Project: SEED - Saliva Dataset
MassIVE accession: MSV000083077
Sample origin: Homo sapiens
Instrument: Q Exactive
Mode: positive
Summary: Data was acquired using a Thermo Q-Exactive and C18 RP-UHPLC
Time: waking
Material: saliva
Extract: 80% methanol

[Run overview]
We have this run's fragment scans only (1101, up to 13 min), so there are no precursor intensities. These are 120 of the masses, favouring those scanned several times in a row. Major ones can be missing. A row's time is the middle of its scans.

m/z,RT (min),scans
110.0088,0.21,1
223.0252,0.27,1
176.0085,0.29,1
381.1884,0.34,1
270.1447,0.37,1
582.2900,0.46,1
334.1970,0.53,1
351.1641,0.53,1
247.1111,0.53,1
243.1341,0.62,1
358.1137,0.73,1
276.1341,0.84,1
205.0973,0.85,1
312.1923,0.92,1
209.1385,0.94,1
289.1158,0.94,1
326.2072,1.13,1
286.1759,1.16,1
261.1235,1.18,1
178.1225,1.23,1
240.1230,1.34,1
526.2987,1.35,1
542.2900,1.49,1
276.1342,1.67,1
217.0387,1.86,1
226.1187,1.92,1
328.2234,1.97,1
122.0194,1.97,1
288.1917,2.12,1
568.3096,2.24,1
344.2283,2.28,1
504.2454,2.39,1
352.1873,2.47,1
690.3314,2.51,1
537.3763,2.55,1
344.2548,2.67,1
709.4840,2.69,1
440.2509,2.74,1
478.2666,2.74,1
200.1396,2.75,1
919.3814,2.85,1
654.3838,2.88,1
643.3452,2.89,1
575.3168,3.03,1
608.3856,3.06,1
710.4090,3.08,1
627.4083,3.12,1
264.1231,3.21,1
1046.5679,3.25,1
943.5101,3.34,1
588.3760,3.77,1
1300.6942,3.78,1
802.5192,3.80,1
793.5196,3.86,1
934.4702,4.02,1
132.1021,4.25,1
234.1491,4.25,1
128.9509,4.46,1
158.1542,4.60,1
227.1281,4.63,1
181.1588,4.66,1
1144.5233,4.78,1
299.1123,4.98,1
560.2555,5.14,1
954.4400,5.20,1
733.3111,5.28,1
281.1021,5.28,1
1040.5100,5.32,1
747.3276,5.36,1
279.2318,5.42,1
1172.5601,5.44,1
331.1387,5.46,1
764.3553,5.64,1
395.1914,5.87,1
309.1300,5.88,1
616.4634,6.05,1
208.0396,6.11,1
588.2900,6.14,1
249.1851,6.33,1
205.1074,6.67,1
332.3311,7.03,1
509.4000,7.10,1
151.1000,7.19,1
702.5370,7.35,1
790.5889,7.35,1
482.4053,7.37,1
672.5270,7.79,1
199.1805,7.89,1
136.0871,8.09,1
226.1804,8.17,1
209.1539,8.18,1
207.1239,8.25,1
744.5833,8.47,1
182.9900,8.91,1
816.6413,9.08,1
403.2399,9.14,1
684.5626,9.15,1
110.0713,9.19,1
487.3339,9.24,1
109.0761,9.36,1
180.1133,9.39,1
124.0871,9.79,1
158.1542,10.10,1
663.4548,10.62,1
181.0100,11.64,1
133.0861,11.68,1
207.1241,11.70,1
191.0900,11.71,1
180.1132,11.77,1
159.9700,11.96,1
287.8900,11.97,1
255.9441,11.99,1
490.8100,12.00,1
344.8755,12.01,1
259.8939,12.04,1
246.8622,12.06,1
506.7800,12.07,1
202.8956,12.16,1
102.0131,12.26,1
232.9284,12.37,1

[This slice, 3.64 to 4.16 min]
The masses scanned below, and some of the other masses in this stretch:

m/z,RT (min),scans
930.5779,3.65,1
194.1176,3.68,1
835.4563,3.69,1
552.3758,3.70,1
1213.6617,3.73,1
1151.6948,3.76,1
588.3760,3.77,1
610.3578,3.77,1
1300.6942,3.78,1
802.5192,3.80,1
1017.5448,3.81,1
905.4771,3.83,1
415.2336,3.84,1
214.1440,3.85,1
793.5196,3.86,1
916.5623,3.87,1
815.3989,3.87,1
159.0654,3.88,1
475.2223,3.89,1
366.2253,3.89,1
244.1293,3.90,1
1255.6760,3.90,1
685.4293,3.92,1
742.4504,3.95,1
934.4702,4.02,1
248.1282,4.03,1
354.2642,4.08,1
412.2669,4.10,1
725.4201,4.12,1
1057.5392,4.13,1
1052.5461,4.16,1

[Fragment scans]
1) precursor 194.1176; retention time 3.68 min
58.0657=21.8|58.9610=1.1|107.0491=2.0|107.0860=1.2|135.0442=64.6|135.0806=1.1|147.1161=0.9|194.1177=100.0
Tentatively (4-carboxyphenyl)methyl-trimethylazanium, C[N+](C)(C)Cc1ccc(C(=O)O)cc1 (C11H16NO2, [M]+). Estimated probability 0.58.
Chance of each structure for C11H16NO2 [M]+:
(4-carboxyphenyl)methyl-trimethylazanium, C[N+](C)(C)Cc1ccc(C(=O)O)cc1, p=0.58
(3-carboxyphenyl)methyl-trimethylazanium, C[N+](C)(C)Cc1cccc(C(=O)O)c1, p=0.06
something else, p=0.36

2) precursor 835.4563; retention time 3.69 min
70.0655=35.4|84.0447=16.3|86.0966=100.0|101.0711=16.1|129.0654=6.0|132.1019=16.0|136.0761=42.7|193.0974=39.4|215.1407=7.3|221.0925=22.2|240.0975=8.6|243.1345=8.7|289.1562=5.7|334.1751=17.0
Ion C39H63N8O12+, likely [M+H]+ of C39H62N8O12; structure open. Estimated probability 0.92. Likely class: Carboxylic acids and derivatives.

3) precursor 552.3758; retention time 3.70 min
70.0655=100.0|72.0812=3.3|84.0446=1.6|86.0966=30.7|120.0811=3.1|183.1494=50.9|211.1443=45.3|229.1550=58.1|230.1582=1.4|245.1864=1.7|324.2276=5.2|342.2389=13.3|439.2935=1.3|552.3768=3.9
Ion C28H50N5O6+, likely [M+H]+ of C28H49N5O6; structure open. Estimated probability 0.99. Likely class: Carboxylic acids and derivatives.
Chance of each structure for C28H49N5O6 [M+H]+:
CC(C)CC(N)C(=O)N1CCCC1C(=O)NC(CC(C)C)C(=O)N1CCCC1C(=O)NC(CC(C)C)C(=O)O, p=0.22
CCC(C)C(N)C(=O)N1CCCC1C(=O)NC(C(=O)N1CCCC1C(=O)NC(C(=O)O)C(C)CC)C(C)CC (in silico), p=0.14
something else, p=0.64

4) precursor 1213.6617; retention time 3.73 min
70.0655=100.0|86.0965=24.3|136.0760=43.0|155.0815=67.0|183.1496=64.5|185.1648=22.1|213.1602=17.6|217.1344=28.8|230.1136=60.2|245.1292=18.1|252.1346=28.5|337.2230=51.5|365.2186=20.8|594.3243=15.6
Composition C61H89N12O14+; not identified further. Estimated probability 0.98.

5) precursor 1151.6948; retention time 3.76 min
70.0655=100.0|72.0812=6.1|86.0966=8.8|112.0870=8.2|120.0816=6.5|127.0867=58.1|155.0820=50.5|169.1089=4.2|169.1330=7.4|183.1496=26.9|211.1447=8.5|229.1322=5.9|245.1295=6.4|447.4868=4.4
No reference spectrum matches. No formula scored well. Fragments with one fitting formula: 155.0820 C7H11N2O2+, 127.0867 C6H11N2O+, 112.0870 C5H10N3+, 86.0966 C5H12N+, 70.0655 C4H8N+.

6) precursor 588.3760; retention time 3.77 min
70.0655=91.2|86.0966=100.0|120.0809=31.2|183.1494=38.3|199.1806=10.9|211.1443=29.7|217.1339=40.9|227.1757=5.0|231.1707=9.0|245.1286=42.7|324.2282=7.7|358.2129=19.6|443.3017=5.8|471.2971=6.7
Tentatively CCC(C)C(NC(=O)C1CCCN1C(=O)C(N)Cc1ccccc1)C(=O)NC(CC(C)C)C(=O)NC(C(=O)O)C(C)C or a related isomer (C31H49N5O6, [M+H]+). Estimated probability 0.53. Likely class: Polypeptides.

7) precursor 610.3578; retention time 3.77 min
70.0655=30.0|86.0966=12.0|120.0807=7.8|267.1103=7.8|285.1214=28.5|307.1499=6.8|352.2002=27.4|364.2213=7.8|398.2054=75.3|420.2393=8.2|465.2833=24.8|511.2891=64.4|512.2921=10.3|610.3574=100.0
Elutes with scan 6, and together they fit one molecule, C31H49N5O6, as [M+H]+ there and [M+Na]+ here. Going by this scan only: Tentatively CCC(C)C(NC(=O)C(NC(=O)C1CCCN1C(=O)C(N)Cc1ccccc1)C(C)CC)C(=O)NC(C(=O)O)C(C)C or a related isomer (C31H49N5O6, [M+Na]+). Estimated probability 0.52. Likely class: Polypeptides.

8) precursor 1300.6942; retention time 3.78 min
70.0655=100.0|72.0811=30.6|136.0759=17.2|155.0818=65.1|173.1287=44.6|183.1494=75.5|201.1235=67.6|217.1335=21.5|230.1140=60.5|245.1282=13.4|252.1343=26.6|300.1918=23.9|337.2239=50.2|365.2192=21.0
Ion formula probably C64H94N13O16+. Estimated probability 0.59.

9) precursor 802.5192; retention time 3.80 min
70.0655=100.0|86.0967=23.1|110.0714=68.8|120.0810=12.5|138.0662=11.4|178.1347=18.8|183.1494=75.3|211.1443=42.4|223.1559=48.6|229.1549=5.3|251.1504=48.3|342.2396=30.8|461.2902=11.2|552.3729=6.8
Tentatively CC(C)CC(NC(=O)C(CC(C)C)NC(=O)C1CCCN1C(=O)C(CC(C)C)NC(=O)C1CCCN1C(=O)C(CC(C)C)NC(=O)C(N)Cc1cnc[nH]1)C(=O)O or a related isomer (C40H67N9O8, [M+H]+). Estimated probability 0.50.

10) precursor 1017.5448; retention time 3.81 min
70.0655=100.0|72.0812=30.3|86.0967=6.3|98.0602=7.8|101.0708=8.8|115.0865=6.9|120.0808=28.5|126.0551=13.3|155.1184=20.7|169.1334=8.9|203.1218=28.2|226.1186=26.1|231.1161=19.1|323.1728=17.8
Ion formula probably C56H73N8O10+. Estimated probability 0.57.

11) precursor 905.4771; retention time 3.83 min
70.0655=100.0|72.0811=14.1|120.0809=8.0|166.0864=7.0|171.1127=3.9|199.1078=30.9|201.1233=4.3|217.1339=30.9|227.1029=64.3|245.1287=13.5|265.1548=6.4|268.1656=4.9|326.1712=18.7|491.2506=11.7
Tentatively CC(NC(=O)C(N)C(C)C)C(=O)N1CCCC1C(=O)NC(Cc1ccccc1)C(=O)N1CCCC1C(=O)NC(CCC(=O)O)C(=O)NC(C(=O)NC(Cc1ccccc1)C(=O)O)C(C)C or a related isomer (C46H64N8O11, [M+H]+). Estimated probability 0.53. Likely class: Carboxylic acids and derivatives.
Chance of each structure for C46H64N8O11 [M+H]+:
CC(NC(=O)C(N)C(C)C)C(=O)N1CCCC1C(=O)NC(Cc1ccccc1)C(=O)N1CCCC1C(=O)NC(CCC(=O)O)C(=O)NC(C(=O)NC(Cc1ccccc1)C(=O)O)C(C)C, p=0.33
CC(NC(=O)C(NC(=O)C(N)Cc1ccccc1)C(C)C)C(=O)N1CCCC1C(=O)NC(Cc1ccccc1)C(=O)N1CCCC1C(=O)NC(CCC(=O)O)C(=O)NC(C(=O)O)C(C)C, p=0.04
something else, p=0.63

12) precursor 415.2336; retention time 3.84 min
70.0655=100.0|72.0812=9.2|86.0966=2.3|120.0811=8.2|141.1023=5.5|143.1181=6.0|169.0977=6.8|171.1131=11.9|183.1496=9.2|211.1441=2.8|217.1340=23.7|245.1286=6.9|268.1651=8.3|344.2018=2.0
Ion C22H31N4O4+, likely [M+H]+ of C22H30N4O4; structure open. Estimated probability 0.96.
Chance of each structure for C22H30N4O4 [M+H]+:
CC1NC(=O)C(C(C)C)NC(=O)C(Cc2ccccc2)NC(=O)C2CCCN2C1=O (in silico), p=0.06
CC1NC(=O)C2CCCN2C(=O)C(Cc2ccccc2)NC(=O)C(C(C)C)NC1=O (in silico), p=0.06
something else, p=0.88

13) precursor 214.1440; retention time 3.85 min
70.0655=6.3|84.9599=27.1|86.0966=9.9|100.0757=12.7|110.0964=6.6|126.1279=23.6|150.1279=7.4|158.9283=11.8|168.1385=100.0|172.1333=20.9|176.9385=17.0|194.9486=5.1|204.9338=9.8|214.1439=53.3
Ion C11H20NO3+, likely [M+H]+ of C11H19NO3; structure open. Estimated probability 0.85. Likely class: Carboxylic acids and derivatives.
Chance of each structure for C11H19NO3 [M+H]+:
4-methyl-2-[[(Z)-4-oxopent-2-en-2-yl]amino]pentanoic acid, CC(=O)C=C(C)NC(CC(C)C)C(=O)O, p=0.18
CCC(C)C(NC(C)=CC(C)=O)C(=O)O (in silico), p=0.03
something else, p=0.79

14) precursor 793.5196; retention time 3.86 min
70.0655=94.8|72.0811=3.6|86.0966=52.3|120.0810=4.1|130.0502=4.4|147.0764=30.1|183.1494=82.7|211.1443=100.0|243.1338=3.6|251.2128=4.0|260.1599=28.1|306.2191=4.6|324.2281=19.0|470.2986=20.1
Ion C39H69N8O9+, likely [M+H]+ of C39H68N8O9; structure open. Estimated probability 0.93. Likely class: Polypeptides.

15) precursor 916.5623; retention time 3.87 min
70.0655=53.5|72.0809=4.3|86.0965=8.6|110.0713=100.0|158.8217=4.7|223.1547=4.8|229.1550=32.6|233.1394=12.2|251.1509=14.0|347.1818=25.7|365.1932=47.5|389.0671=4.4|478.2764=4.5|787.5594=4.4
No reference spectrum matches. No formula scored well. Fragments with one fitting formula: 110.0713 C5H8N3+, 86.0965 C5H12N+, 70.0655 C4H8N+.

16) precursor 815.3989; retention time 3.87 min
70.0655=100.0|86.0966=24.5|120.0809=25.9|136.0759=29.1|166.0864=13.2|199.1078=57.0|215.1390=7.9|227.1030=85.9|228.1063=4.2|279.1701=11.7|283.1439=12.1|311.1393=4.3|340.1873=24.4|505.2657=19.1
Tentatively CC(C)CC(NC(=O)C(CCC(=O)O)NC(=O)C1CCCN1C(=O)C(Cc1ccc(O)cc1)NC(=O)C(N)Cc1ccccc1)C(=O)NC(Cc1ccccc1)C(=O)O or a related isomer (C43H54N6O10, [M+H]+). Estimated probability 0.51.
Chance of each structure for C43H54N6O10 [M+H]+:
CC(C)CC(NC(=O)C(CCC(=O)O)NC(=O)C1CCCN1C(=O)C(Cc1ccc(O)cc1)NC(=O)C(N)Cc1ccccc1)C(=O)NC(Cc1ccccc1)C(=O)O, p=0.36
something else, p=0.64

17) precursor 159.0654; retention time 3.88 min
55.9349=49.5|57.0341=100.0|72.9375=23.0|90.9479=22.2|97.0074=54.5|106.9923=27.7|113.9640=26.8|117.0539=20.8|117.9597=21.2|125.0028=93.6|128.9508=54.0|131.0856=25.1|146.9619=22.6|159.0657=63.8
Composition C7H11O4+; not identified further. This scan alone may not settle the call.

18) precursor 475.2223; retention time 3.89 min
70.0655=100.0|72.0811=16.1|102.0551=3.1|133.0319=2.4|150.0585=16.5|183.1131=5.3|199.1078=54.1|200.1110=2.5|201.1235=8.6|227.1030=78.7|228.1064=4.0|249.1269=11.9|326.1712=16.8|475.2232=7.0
Ion C20H35N4O7S+, likely [M+H]+ of C20H34N4O7S; structure open. Estimated probability 0.98. Likely class: Polypeptides.
Chance of each structure for C20H34N4O7S [M+H]+:
CSCCC(NC(=O)C(NC(=O)C(CCC(=O)O)NC(=O)C1CCCN1)C(C)C)C(=O)O (in silico), p=0.23
something else, p=0.77

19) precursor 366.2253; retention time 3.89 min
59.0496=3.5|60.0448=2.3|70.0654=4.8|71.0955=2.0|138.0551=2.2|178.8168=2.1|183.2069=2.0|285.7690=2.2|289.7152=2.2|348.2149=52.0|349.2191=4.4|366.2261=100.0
Ion formula probably C18H33NNaO5+. Estimated probability 0.87.

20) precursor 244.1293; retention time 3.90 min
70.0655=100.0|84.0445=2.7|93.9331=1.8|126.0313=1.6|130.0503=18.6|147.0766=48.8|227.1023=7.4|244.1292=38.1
Likely Pro-Gln, NC(=O)CCC(NC(=O)C1CCCN1)C(=O)O or a close isomer (C10H17N3O4, [M+H]+). Estimated probability 0.84. Likely class: Carboxylic acids and derivatives.

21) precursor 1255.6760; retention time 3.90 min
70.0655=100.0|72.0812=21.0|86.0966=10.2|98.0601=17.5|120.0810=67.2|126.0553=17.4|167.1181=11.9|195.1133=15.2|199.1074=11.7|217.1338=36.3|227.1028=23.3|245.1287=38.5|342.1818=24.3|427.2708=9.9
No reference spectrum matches. No formula scored well. Fragments with one fitting formula: 126.0553 C6H8NO2+, 120.0810 C8H10N+, 98.0601 C5H8NO+, 72.0812 C4H10N+, 70.0655 C4H8N+.

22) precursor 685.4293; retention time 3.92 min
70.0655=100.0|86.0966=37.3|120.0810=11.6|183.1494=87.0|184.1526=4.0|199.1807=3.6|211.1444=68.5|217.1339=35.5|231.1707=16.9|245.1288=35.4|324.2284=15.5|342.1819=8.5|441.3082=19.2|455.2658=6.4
Ion C36H57N6O7+, likely [M+H]+ of C36H56N6O7; structure open. Estimated probability 0.95. Likely class: Polypeptides.

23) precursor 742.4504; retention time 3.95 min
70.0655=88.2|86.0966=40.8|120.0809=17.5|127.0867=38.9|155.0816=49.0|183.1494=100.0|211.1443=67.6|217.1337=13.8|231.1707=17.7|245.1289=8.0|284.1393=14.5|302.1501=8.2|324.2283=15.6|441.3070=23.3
Ion C38H60N7O8+, likely [M+H]+ of C38H59N7O8; structure open. Estimated probability 0.99. Likely class: Polypeptides.
Chance of each structure for C38H59N7O8 [M+H]+:
CCC(C)C(NC(=O)C(NC(=O)C1CCCN1C(=O)C(Cc1ccccc1)NC(=O)C1CCCN1C(=O)CN)C(C)CC)C(=O)NC(C(=O)O)C(C)C, p=0.48
CCC(C)C(NC(=O)C1CCCN1C(=O)C(Cc1ccccc1)NC(=O)C1CCCN1C(=O)CN)C(=O)NC(CC(C)C)C(=O)NC(C(=O)O)C(C)C, p=0.12
something else, p=0.40

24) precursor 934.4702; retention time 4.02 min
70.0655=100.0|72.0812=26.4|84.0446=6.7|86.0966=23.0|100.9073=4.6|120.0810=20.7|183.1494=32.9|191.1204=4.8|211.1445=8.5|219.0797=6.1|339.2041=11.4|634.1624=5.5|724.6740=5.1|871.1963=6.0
Ion C43H68N9O12S+, likely [M+H]+ of C43H67N9O12S; structure open. Estimated probability 0.95.

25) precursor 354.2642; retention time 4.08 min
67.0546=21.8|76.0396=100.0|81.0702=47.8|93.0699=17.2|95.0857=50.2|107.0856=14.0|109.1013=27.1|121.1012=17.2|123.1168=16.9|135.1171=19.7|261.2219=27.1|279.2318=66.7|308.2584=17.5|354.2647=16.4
Tentatively the lipid FA 18:2;O amide of glycine (C20H35NO4, [M+H]+). Estimated probability 0.70.

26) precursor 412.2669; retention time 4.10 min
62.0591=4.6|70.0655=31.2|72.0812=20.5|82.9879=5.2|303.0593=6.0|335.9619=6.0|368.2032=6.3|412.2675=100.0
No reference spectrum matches. Ranked ion formulas (unconfirmed): C26H38NOS+ 0.18. Fragments with one fitting formula: 72.0812 C4H10N+, 70.0655 C4H8N+.

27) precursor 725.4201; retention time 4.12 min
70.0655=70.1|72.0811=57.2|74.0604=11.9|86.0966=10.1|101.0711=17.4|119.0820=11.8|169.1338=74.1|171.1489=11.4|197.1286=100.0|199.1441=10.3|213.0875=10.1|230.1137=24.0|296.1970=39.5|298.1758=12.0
Ion C33H57N8O10+, likely [M+H]+ of C33H56N8O10; structure open. Estimated probability 0.93.

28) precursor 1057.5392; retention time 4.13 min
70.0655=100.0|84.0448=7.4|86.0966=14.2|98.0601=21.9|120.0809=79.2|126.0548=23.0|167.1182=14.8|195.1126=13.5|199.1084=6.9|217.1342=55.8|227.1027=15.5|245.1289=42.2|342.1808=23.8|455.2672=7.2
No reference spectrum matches. No formula scored well. Fragments with one fitting formula: 167.1182 C9H15N2O+, 126.0548 C6H8NO2+, 120.0809 C8H10N+, 98.0601 C5H8NO+, 70.0655 C4H8N+.

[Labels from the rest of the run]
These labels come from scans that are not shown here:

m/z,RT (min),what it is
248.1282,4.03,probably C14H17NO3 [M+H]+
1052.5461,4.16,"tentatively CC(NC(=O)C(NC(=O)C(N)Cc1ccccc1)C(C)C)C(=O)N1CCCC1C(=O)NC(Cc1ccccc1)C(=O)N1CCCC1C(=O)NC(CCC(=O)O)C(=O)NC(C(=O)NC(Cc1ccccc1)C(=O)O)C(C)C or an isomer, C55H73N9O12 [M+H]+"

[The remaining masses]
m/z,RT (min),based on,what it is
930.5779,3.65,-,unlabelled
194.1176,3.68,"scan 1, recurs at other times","tentatively (4-carboxyphenyl)methyl-trimethylazanium, C11H16NO2 [M]+, usually a lab contaminant (perhaps background, or a peak's tail)"
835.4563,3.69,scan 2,probably C39H62N8O12 [M+H]+
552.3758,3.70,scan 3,probably C28H49N5O6 [M+H]+
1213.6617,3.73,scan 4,C61H89N12O14+
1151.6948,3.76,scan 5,unlabelled
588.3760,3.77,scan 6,"tentatively CCC(C)C(NC(=O)C1CCCN1C(=O)C(N)Cc1ccccc1)C(=O)NC(CC(C)C)C(=O)NC(C(=O)O)C(C)C or an isomer, C31H49N5O6 [M+H]+"
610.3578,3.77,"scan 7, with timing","tentatively CCC(C)C(NC(=O)C(NC(=O)C1CCCN1C(=O)C(N)Cc1ccccc1)C(C)CC)C(=O)NC(C(=O)O)C(C)C or an isomer, C31H49N5O6 [M+Na]+, though it may just be [M+Na]+ of the molecule that gives 588.3760 (C31H49N5O6)"
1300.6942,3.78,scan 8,tentatively C64H94N13O16+
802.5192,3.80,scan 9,"tentatively CC(C)CC(NC(=O)C(CC(C)C)NC(=O)C1CCCN1C(=O)C(CC(C)C)NC(=O)C1CCCN1C(=O)C(CC(C)C)NC(=O)C(N)Cc1cnc[nH]1)C(=O)O or an isomer, C40H67N9O8 [M+H]+"
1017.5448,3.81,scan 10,tentatively C56H73N8O10+
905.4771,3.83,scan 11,"tentatively CC(NC(=O)C(N)C(C)C)C(=O)N1CCCC1C(=O)NC(Cc1ccccc1)C(=O)N1CCCC1C(=O)NC(CCC(=O)O)C(=O)NC(C(=O)NC(Cc1ccccc1)C(=O)O)C(C)C or an isomer, C46H64N8O11 [M+H]+"
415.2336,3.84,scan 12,probably C22H30N4O4 [M+H]+
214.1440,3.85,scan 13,probably C11H19NO3 [M+H]+
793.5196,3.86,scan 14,probably C39H68N8O9 [M+H]+
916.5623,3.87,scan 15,unlabelled
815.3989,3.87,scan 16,"tentatively CC(C)CC(NC(=O)C(CCC(=O)O)NC(=O)C1CCCN1C(=O)C(Cc1ccc(O)cc1)NC(=O)C(N)Cc1ccccc1)C(=O)NC(Cc1ccccc1)C(=O)O or an isomer, C43H54N6O10 [M+H]+"
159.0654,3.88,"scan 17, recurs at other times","probably C7H11O4+ (perhaps background, or a peak's tail)"
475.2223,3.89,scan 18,probably C20H34N4O7S [M+H]+
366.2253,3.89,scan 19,tentatively C18H33NNaO5+
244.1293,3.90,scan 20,"likely Pro-Gln or an isomer, C10H17N3O4 [M+H]+"
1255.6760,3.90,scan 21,unlabelled
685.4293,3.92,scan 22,probably C36H56N6O7 [M+H]+
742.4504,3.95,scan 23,probably C38H59N7O8 [M+H]+
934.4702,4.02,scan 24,probably C43H67N9O12S [M+H]+
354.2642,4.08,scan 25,"tentatively FA 18:2;O amide of glycine, C20H35NO4 [M+H]+"
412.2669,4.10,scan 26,unlabelled
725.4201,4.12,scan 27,probably C33H56N8O10 [M+H]+
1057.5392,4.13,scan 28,unlabelled